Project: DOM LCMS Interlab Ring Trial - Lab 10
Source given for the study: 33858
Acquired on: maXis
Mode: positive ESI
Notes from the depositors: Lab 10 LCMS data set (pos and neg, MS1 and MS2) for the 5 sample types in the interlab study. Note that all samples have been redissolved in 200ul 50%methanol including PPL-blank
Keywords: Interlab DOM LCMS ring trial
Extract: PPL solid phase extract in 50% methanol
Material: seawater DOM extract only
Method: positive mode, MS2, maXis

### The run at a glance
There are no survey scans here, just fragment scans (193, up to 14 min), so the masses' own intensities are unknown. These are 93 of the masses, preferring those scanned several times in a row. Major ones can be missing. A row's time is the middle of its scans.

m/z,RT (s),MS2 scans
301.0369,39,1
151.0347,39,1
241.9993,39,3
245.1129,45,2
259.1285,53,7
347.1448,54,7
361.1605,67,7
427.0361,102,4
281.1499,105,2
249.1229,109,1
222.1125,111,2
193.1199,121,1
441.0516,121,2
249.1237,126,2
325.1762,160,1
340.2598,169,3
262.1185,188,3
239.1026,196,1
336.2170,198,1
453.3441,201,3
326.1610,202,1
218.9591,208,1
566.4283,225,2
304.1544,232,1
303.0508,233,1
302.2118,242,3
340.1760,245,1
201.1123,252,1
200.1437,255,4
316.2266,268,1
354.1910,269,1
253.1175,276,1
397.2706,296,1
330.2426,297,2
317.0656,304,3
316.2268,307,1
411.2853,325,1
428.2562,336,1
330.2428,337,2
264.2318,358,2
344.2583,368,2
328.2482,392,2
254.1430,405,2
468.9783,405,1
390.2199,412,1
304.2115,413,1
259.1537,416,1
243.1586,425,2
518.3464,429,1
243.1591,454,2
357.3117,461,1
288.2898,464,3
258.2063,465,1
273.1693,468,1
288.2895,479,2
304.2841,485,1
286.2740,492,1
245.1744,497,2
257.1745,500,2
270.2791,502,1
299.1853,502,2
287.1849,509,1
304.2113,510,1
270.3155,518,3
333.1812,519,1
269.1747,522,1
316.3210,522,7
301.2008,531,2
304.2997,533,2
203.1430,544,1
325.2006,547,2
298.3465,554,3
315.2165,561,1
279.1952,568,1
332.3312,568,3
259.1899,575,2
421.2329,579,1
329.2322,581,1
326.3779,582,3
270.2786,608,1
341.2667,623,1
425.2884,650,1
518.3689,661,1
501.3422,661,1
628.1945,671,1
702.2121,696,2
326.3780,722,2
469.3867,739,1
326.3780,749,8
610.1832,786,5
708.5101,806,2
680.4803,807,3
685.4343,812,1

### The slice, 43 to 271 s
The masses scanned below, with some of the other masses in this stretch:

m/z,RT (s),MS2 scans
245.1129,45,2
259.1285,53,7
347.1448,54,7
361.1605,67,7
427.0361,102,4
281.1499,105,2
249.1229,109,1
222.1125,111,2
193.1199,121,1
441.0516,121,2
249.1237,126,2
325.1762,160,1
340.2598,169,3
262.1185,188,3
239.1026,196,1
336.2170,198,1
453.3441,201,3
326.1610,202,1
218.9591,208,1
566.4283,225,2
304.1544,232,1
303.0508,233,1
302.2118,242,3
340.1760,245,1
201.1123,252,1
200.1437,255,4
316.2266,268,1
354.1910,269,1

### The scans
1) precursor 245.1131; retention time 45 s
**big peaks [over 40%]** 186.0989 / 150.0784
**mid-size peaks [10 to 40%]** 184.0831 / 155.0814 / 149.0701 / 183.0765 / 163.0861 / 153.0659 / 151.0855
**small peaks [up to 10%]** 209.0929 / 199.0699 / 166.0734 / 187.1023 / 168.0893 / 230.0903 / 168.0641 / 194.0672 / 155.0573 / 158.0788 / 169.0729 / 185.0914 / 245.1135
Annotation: [M+H]+ of C10H16N2O5, probably Palythine, COC1=C(NCC(=O)O)CC(O)(CO)CC1=N. Class: Carboxylic acids and derivatives.
Fragment ions: 149.0701 C8H9N2O+; 150.0784 C8H10N2O+•; 151.0855 C8H11N2O+ (C2H6O4 lost); 153.0659 C7H9N2O2+ (C3H8O3 lost); 155.0814 C7H11N2O2+ (C3H6O3 lost); 163.0861 C9H11N2O+; 168.0641 C8H10NO3+ (C2H7NO2 lost); 183.0765 C8H11N2O3+ (C2H6O2 lost); 184.0831 C8H12N2O3+•; 185.0914 C8H13N2O3+ (*NC1=C(OC)C(=N)CC(O)(CO)C1); 199.0699 C8H11N2O4+ (C2H6O lost); 245.1135 C10H17N2O5+ precursor
Ranked candidates for C10H16N2O5 [M+H]+: Palythine, COC1=C(NCC(=O)O)CC(O)(CO)CC1=N 0.79; something else 0.21

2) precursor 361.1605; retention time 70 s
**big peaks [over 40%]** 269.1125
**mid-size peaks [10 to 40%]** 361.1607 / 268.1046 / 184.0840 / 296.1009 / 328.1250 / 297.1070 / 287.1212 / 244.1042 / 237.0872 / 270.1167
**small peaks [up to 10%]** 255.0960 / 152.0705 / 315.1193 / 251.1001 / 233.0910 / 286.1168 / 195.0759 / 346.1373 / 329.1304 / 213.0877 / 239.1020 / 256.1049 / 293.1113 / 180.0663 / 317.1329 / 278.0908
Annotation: Likely formula C15H24N2O8 ([M+H]+, ion C15H25N2O8+). Class: Carboxylic acids and derivatives.
Fragment ions: 152.0705 C8H10NO2+; 184.0840 C8H12N2O3+•; 195.0759 C9H11N2O3+; 233.0910 C12H13N2O3+; 239.1020 C11H15N2O4+; 244.1042 C10H16N2O5+•; 255.0960 C11H15N2O5+; 268.1046 C12H16N2O5+•; 269.1125 C12H17N2O5+ (C3H8O3 lost); 293.1113 C14H17N2O5+; 297.1070 C13H17N2O6+; 317.1329 C13H21N2O7+ (C2H4O lost); 328.1250 C14H20N2O7+•; 361.1607 C15H25N2O8+ precursor

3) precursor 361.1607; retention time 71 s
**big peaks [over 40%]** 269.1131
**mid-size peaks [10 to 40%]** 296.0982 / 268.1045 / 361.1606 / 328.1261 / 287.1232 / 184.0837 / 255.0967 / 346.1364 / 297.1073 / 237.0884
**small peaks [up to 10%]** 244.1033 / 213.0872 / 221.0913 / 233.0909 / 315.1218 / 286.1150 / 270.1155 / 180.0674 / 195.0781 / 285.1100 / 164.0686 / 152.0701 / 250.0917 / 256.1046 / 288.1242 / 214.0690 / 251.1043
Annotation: Likely formula C15H24N2O8 ([M+H]+, ion C15H25N2O8+). Class: Carboxylic acids and derivatives.
Fragment ions: 152.0701 C8H10NO2+; 184.0837 C8H12N2O3+•; 213.0872 C9H13N2O4+; 233.0909 C12H13N2O3+; 244.1033 C10H16N2O5+•; 250.0917 C9H16NO7+; 255.0967 C11H15N2O5+; 268.1045 C12H16N2O5+•; 269.1131 C12H17N2O5+ (C3H8O3 lost); 287.1232 C12H19N2O6+ (C3H6O2 lost); 296.0982 C13H16N2O6+•; 297.1073 C13H17N2O6+; 328.1261 C14H20N2O7+•; 346.1364 C14H22N2O8+•; 361.1606 C15H25N2O8+ precursor

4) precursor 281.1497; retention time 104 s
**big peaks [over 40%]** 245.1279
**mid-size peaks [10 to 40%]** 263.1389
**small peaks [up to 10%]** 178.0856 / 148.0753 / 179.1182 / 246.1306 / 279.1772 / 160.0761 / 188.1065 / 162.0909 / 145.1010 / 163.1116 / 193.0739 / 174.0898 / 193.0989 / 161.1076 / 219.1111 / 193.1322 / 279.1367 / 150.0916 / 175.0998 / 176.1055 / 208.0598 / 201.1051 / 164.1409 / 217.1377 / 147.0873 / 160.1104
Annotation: Tentative composition C14H21N2O4+.
Fragment ions: 145.1010 C11H13+; 148.0753 C9H10NO+; 150.0916 C9H12NO+; 160.0761 C10H10NO+; 161.1076 C10H13N2+; 162.0909 C10H12NO+; 163.1116 C11H15O+; 174.0898 C11H12NO+; 176.1055 C11H14NO+; 178.0856 C10H12NO2+; 179.1182 C10H15N2O+; 188.1065 C12H14NO+ (C2H7NO3 lost); 193.1322 C11H17N2O+ (C3H4O3 lost); 208.0598 C10H10NO4+ (C4H11N lost); 219.1111 C12H15N2O2+ (C2H6O2 lost); 245.1279 C14H17N2O2+ (2 H2O lost); 263.1389 C14H19N2O3+ (H2O lost)

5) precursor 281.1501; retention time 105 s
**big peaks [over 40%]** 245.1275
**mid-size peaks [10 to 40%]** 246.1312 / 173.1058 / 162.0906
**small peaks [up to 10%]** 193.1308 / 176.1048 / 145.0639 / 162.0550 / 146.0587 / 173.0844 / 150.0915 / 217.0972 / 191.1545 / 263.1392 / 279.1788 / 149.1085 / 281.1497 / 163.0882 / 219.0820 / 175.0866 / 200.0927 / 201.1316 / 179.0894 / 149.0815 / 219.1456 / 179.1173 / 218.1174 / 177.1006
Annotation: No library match. Formula candidates: C14H21N2O4+, score 0.77. Top candidate: [M+H]+ of C14H20N2O4. Assuming C14H21N2O4+: fragment formulas: 263.1392 C14H19N2O3+, 245.1275 C14H17N2O2+, 218.1174 C13H16NO2+, 217.0972 C12H13N2O2+, 191.1545 C12H19N2+, 179.1173 C10H15N2O+, 175.0866 C10H11N2O+, 173.1058 C11H13N2+, 162.0906 C10H12NO+, 162.0550 C9H8NO2+, 150.0915 C9H12NO+, 146.0587 C9H8NO+, 145.0639 C10H9O+. Precursor loses 2 H2O to 245.1275.

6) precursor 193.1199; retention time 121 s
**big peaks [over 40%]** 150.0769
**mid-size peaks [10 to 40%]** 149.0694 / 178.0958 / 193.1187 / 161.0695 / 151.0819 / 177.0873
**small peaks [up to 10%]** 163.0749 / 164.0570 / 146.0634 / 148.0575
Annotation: Likely formula C8H12N6 ([M+H]+, ion C8H13N6+).
Fragment ions: 149.0694 C6H7N5+•; 150.0769 C6H8N5+ (C2H5N lost); 161.0695 C7H7N5+•; 177.0873 C7H9N6+ (CH4 lost); 178.0958 C7H10N6+•; 193.1187 C8H13N6+ precursor

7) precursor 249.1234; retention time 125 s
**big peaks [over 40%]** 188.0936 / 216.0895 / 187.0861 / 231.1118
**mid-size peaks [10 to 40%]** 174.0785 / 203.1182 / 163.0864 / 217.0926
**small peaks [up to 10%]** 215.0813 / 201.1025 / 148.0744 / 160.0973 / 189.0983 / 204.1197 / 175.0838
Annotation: Likely formula C13H16N2O3 ([M+H]+, ion C13H17N2O3+).
Fragment ions: 148.0744 C9H10NO+; 160.0973 C7H14NO3+ (C6H3N lost); 163.0864 C9H11N2O+ (C4H6O2 lost); 174.0785 C10H10N2O+•; 187.0861 C11H11N2O+ (C2H6O2 lost); 188.0936 C11H12N2O+•; 201.1025 C12H13N2O+ (CH4O2 lost); 203.1182 C12H15N2O+ (CH2O2 lost); 215.0813 C12H11N2O2+; 216.0895 C12H12N2O2+•; 231.1118 C13H15N2O2+ (H2O lost)
Ranked candidates for C13H16N2O3 [M+H]+: Cc1c(CO)c2c(n1C)C(=O)C=C(N(C)C)C2=O 0.18; something else 0.82

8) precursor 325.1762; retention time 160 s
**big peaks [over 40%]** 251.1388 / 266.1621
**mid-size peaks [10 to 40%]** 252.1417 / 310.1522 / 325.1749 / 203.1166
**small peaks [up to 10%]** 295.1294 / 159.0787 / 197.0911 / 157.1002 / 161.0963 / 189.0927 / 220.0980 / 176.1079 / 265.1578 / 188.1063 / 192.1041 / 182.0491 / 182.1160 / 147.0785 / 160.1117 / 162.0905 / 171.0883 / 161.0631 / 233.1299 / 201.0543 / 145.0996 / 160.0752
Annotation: Likely calcium adduct ion: CaC10H29N4O5+.

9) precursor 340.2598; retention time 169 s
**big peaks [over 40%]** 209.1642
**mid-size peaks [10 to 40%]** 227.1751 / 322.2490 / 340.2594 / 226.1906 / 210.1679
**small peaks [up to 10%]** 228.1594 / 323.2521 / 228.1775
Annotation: [M+H]+ of C18H33N3O3; best candidate, uncertain: O=C1CCCCCNC(=O)CCCCCNC(=O)CCCCCN1.
Fragment ions: 209.1642 C12H21N2O+; 226.1906 C12H24N3O+; 227.1751 C12H23N2O2+; 228.1594 C12H22NO3+; 322.2490 C18H32N3O2+ (H2O lost); 340.2594 C18H34N3O3+ precursor
Ranked candidates for C18H33N3O3 [M+H]+: O=C1CCCCCNC(=O)CCCCCNC(=O)CCCCCN1 0.63; something else 0.37

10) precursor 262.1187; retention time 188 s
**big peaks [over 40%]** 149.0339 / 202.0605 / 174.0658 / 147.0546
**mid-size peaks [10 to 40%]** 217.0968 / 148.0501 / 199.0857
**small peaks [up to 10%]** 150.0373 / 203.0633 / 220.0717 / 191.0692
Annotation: Neutral formula C13H15N3O3 ([M+H]+); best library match Imazapyr, SMILES CC(C)C1(C)N=C(c2ncccc2C(=O)O)NC1=O.
Fragment ions: 147.0546 C8H7N2O+; 148.0501 C7H6N3O+; 149.0339 C7H5N2O2+; 174.0658 C9H8N3O+ (C4H8O2 lost); 191.0692 C11H11O3+ (C2H5N3 lost); 199.0857 C12H11N2O+ (CH5NO2 lost); 202.0605 C10H8N3O2+ (C3H8O lost); 217.0968 C12H13N2O2+ (CH3NO lost); 220.0717 C10H10N3O3+ (C3H6 lost)

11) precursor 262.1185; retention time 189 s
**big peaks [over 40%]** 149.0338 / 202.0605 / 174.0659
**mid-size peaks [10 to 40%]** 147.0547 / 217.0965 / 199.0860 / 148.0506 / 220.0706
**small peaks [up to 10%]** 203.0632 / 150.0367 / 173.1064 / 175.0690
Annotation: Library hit: Imazapyr; C13H15N3O3; [M+H]+; CC(C)C1(C)N=C(c2ncccc2C(=O)O)NC1=O. A positional isomer or stereoisomer could give the same spectrum.
Fragment ions: 147.0547 C8H7N2O+; 148.0506 C7H6N3O+; 149.0338 C7H5N2O2+; 173.1064 C11H13N2+ (C2H3NO3 lost); 174.0659 C9H8N3O+ (C4H8O2 lost); 199.0860 C12H11N2O+ (CH5NO2 lost); 202.0605 C10H8N3O2+ (C3H8O lost); 217.0965 C12H13N2O2+ (CH3NO lost); 220.0706 C10H10N3O3+ (C3H6 lost)

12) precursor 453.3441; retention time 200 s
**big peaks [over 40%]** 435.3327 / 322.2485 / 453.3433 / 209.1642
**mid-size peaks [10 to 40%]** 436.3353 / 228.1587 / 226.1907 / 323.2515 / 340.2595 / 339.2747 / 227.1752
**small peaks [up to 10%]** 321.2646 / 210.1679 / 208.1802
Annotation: The ion is C24H45N4O4+. Class: Lactams.
Fragment ions: 208.1802 C12H22N3+; 209.1642 C12H21N2O+; 226.1907 C12H24N3O+; 227.1752 C12H23N2O2+; 228.1587 C12H22NO3+; 321.2646 C18H33N4O+; 322.2485 C18H32N3O2+; 339.2747 C18H35N4O2+; 435.3327 C24H43N4O3+ (H2O lost); 453.3433 C24H45N4O4+ precursor

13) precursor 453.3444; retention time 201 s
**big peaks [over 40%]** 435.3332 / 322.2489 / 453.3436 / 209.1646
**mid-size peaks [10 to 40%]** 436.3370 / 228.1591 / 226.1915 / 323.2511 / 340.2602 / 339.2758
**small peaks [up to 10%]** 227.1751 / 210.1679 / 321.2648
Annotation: The ion is C24H45N4O4+. Class: Lactams.
Fragment ions: 209.1646 C12H21N2O+; 226.1915 C12H24N3O+; 227.1751 C12H23N2O2+; 228.1591 C12H22NO3+; 321.2648 C18H33N4O+; 322.2489 C18H32N3O2+; 435.3332 C24H43N4O3+ (H2O lost); 453.3436 C24H45N4O4+ precursor

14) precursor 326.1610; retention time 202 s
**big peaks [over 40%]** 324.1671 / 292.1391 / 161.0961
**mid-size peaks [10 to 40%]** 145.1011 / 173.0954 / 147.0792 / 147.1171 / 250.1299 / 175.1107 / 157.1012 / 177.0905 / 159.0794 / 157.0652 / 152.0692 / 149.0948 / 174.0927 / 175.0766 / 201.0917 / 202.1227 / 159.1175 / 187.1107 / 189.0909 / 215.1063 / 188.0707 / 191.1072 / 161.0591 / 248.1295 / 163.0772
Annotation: Reads as metal adduct ion.

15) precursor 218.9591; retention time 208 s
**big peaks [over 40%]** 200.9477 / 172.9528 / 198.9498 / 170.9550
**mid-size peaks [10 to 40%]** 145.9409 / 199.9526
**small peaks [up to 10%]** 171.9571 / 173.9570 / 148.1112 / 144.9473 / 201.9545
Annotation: Reads as inorganic or metal-containing ion.

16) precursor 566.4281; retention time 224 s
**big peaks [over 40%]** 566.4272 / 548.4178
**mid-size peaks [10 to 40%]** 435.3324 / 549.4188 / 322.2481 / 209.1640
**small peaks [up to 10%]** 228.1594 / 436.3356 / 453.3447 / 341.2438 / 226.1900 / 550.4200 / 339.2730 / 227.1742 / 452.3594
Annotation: Likely formula C30H55N5O5 ([M+H]+, ion C30H56N5O5+).
Fragment ions: 209.1640 C12H21N2O+; 226.1900 C12H24N3O+; 227.1742 C12H23N2O2+; 228.1594 C12H22NO3+; 322.2481 C18H32N3O2+; 339.2730 C18H35N4O2+; 341.2438 C18H33N2O4+; 435.3324 C24H43N4O3+; 548.4178 C30H54N5O4+ (H2O lost); 566.4272 C30H56N5O5+ precursor
Ranked candidates for C30H55N5O5 [M+H]+: O=C1CCCCCNC(=O)CCCCCNC(=O)CCCCCNC(=O)CCCCCNC(=O)CCCCCN1 0.45; something else 0.55

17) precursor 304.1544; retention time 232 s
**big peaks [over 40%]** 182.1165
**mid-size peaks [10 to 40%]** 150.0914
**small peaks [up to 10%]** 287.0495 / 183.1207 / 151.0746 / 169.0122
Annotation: [M+H]+ of C17H21NO4, probably Cocaine, COC(=O)C1C(OC(=O)c2ccccc2)CC2CCC1N2C. Class: Benzene and substituted derivatives.
Fragment ions: 150.0914 C9H12NO+; 151.0746 C9H11O2+; 182.1165 C10H16NO2+ (*C1CC2CCC(C1C(=O)OC)N2C)
Ranked candidates for C17H21NO4 [M+H]+: Cocaine, COC(=O)C1C(OC(=O)c2ccccc2)CC2CCC1N2C 0.76; COC(=O)C1(OC(=O)c2ccccc2)CC2CCC(C1)N2C 0.04; something else 0.20

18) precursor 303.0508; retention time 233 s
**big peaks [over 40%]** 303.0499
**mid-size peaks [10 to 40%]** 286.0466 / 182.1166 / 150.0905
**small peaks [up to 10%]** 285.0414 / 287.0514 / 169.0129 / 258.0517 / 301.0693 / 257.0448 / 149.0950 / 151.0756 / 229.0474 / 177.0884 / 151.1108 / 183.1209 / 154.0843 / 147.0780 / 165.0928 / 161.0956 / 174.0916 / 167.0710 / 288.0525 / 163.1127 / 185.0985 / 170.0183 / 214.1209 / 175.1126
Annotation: Tentative composition C15H11O7+.

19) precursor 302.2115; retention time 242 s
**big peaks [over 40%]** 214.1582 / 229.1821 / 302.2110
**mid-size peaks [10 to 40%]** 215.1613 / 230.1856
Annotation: Tentative composition C19H28NO2+.
Fragment ions: 214.1582 C15H20N+ (C4H8O2 lost); 229.1821 C16H23N+•; 302.2110 C19H28NO2+ precursor

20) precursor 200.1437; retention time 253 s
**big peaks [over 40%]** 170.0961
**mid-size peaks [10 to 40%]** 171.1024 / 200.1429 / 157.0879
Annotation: Likely formula C14H17N ([M+H]+, ion C14H18N+). Class: Quinolines and derivatives.
Fragment ions: 157.0879 C11H11N+•; 170.0961 C12H12N+ (C2H6 lost); 200.1429 C14H18N+ precursor

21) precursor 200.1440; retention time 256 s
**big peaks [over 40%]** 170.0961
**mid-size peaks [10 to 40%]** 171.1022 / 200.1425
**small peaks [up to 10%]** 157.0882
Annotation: Likely formula C14H17N ([M+H]+, ion C14H18N+). Class: Quinolines and derivatives.
Fragment ions: 170.0961 C12H12N+ (C2H6 lost); 200.1425 C14H18N+ precursor

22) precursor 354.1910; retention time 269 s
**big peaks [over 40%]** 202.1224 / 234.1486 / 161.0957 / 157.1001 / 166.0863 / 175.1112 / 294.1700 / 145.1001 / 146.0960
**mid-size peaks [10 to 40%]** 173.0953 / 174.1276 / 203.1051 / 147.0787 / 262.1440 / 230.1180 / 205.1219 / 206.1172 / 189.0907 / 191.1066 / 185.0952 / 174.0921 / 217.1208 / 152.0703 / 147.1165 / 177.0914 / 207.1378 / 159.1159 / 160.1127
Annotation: Likely formula C18H27NO6 ([M+H]+, ion C18H28NO6+). A better scan would help confirm this.
Fragment ions: 145.1001 C11H13+; 146.0960 C10H12N+; 147.1165 C11H15+; 152.0703 C8H10NO2+; 157.1001 C12H13+; 159.1159 C12H15+; 161.0957 C11H13O+; 166.0863 C9H12NO2+; 173.0953 C12H13O+; 174.1276 C12H16N+; 175.1112 C12H15O+; 177.0914 C11H13O2+; 185.0952 C13H13O+; 189.0907 C12H13O2+; 191.1066 C12H15O2+; 202.1224 C13H16NO+; 203.1051 C13H15O2+; 205.1219 C13H17O2+; 206.1172 C12H16NO2+; 207.1378 C13H19O2+; 217.1208 C14H17O2+; 234.1486 C14H20NO2+; 262.1440 C15H20NO3+ (C3H8O3 lost); 294.1700 C16H24NO4+ (C2H4O2 lost)

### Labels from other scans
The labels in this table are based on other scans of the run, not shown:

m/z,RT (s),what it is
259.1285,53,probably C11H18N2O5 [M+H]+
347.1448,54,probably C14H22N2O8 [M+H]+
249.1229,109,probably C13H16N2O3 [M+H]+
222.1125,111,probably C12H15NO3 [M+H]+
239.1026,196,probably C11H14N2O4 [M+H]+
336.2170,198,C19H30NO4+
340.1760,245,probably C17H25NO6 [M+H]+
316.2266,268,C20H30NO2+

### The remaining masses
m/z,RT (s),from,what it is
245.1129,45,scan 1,"likely Palythine, C10H16N2O5 [M+H]+"
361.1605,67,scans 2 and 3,probably C15H24N2O8 [M+H]+
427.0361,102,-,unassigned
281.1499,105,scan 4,tentatively C14H21N2O4+
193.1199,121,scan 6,probably C8H12N6 [M+H]+
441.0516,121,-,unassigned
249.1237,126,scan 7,probably C13H16N2O3 [M+H]+
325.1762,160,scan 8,probably a calcium adduct ion
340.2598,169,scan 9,"tentatively O=C1CCCCCNC(=O)CCCCCNC(=O)CCCCCN1, C18H33N3O3 [M+H]+, usually a lab contaminant"
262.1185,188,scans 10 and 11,"putatively Imazapyr, C13H15N3O3 [M+H]+"
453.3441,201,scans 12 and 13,C24H45N4O4+
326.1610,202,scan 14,probably a metal adduct ion
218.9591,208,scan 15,probably an inorganic or metal-containing ion
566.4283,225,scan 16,probably C30H55N5O5 [M+H]+
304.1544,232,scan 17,"likely Cocaine, C17H21NO4 [M+H]+"
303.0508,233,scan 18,tentatively C15H11O7+
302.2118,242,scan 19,tentatively C19H28NO2+
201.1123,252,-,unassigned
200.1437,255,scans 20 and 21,probably C14H17N [M+H]+
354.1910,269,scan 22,probably C18H27NO6 [M+H]+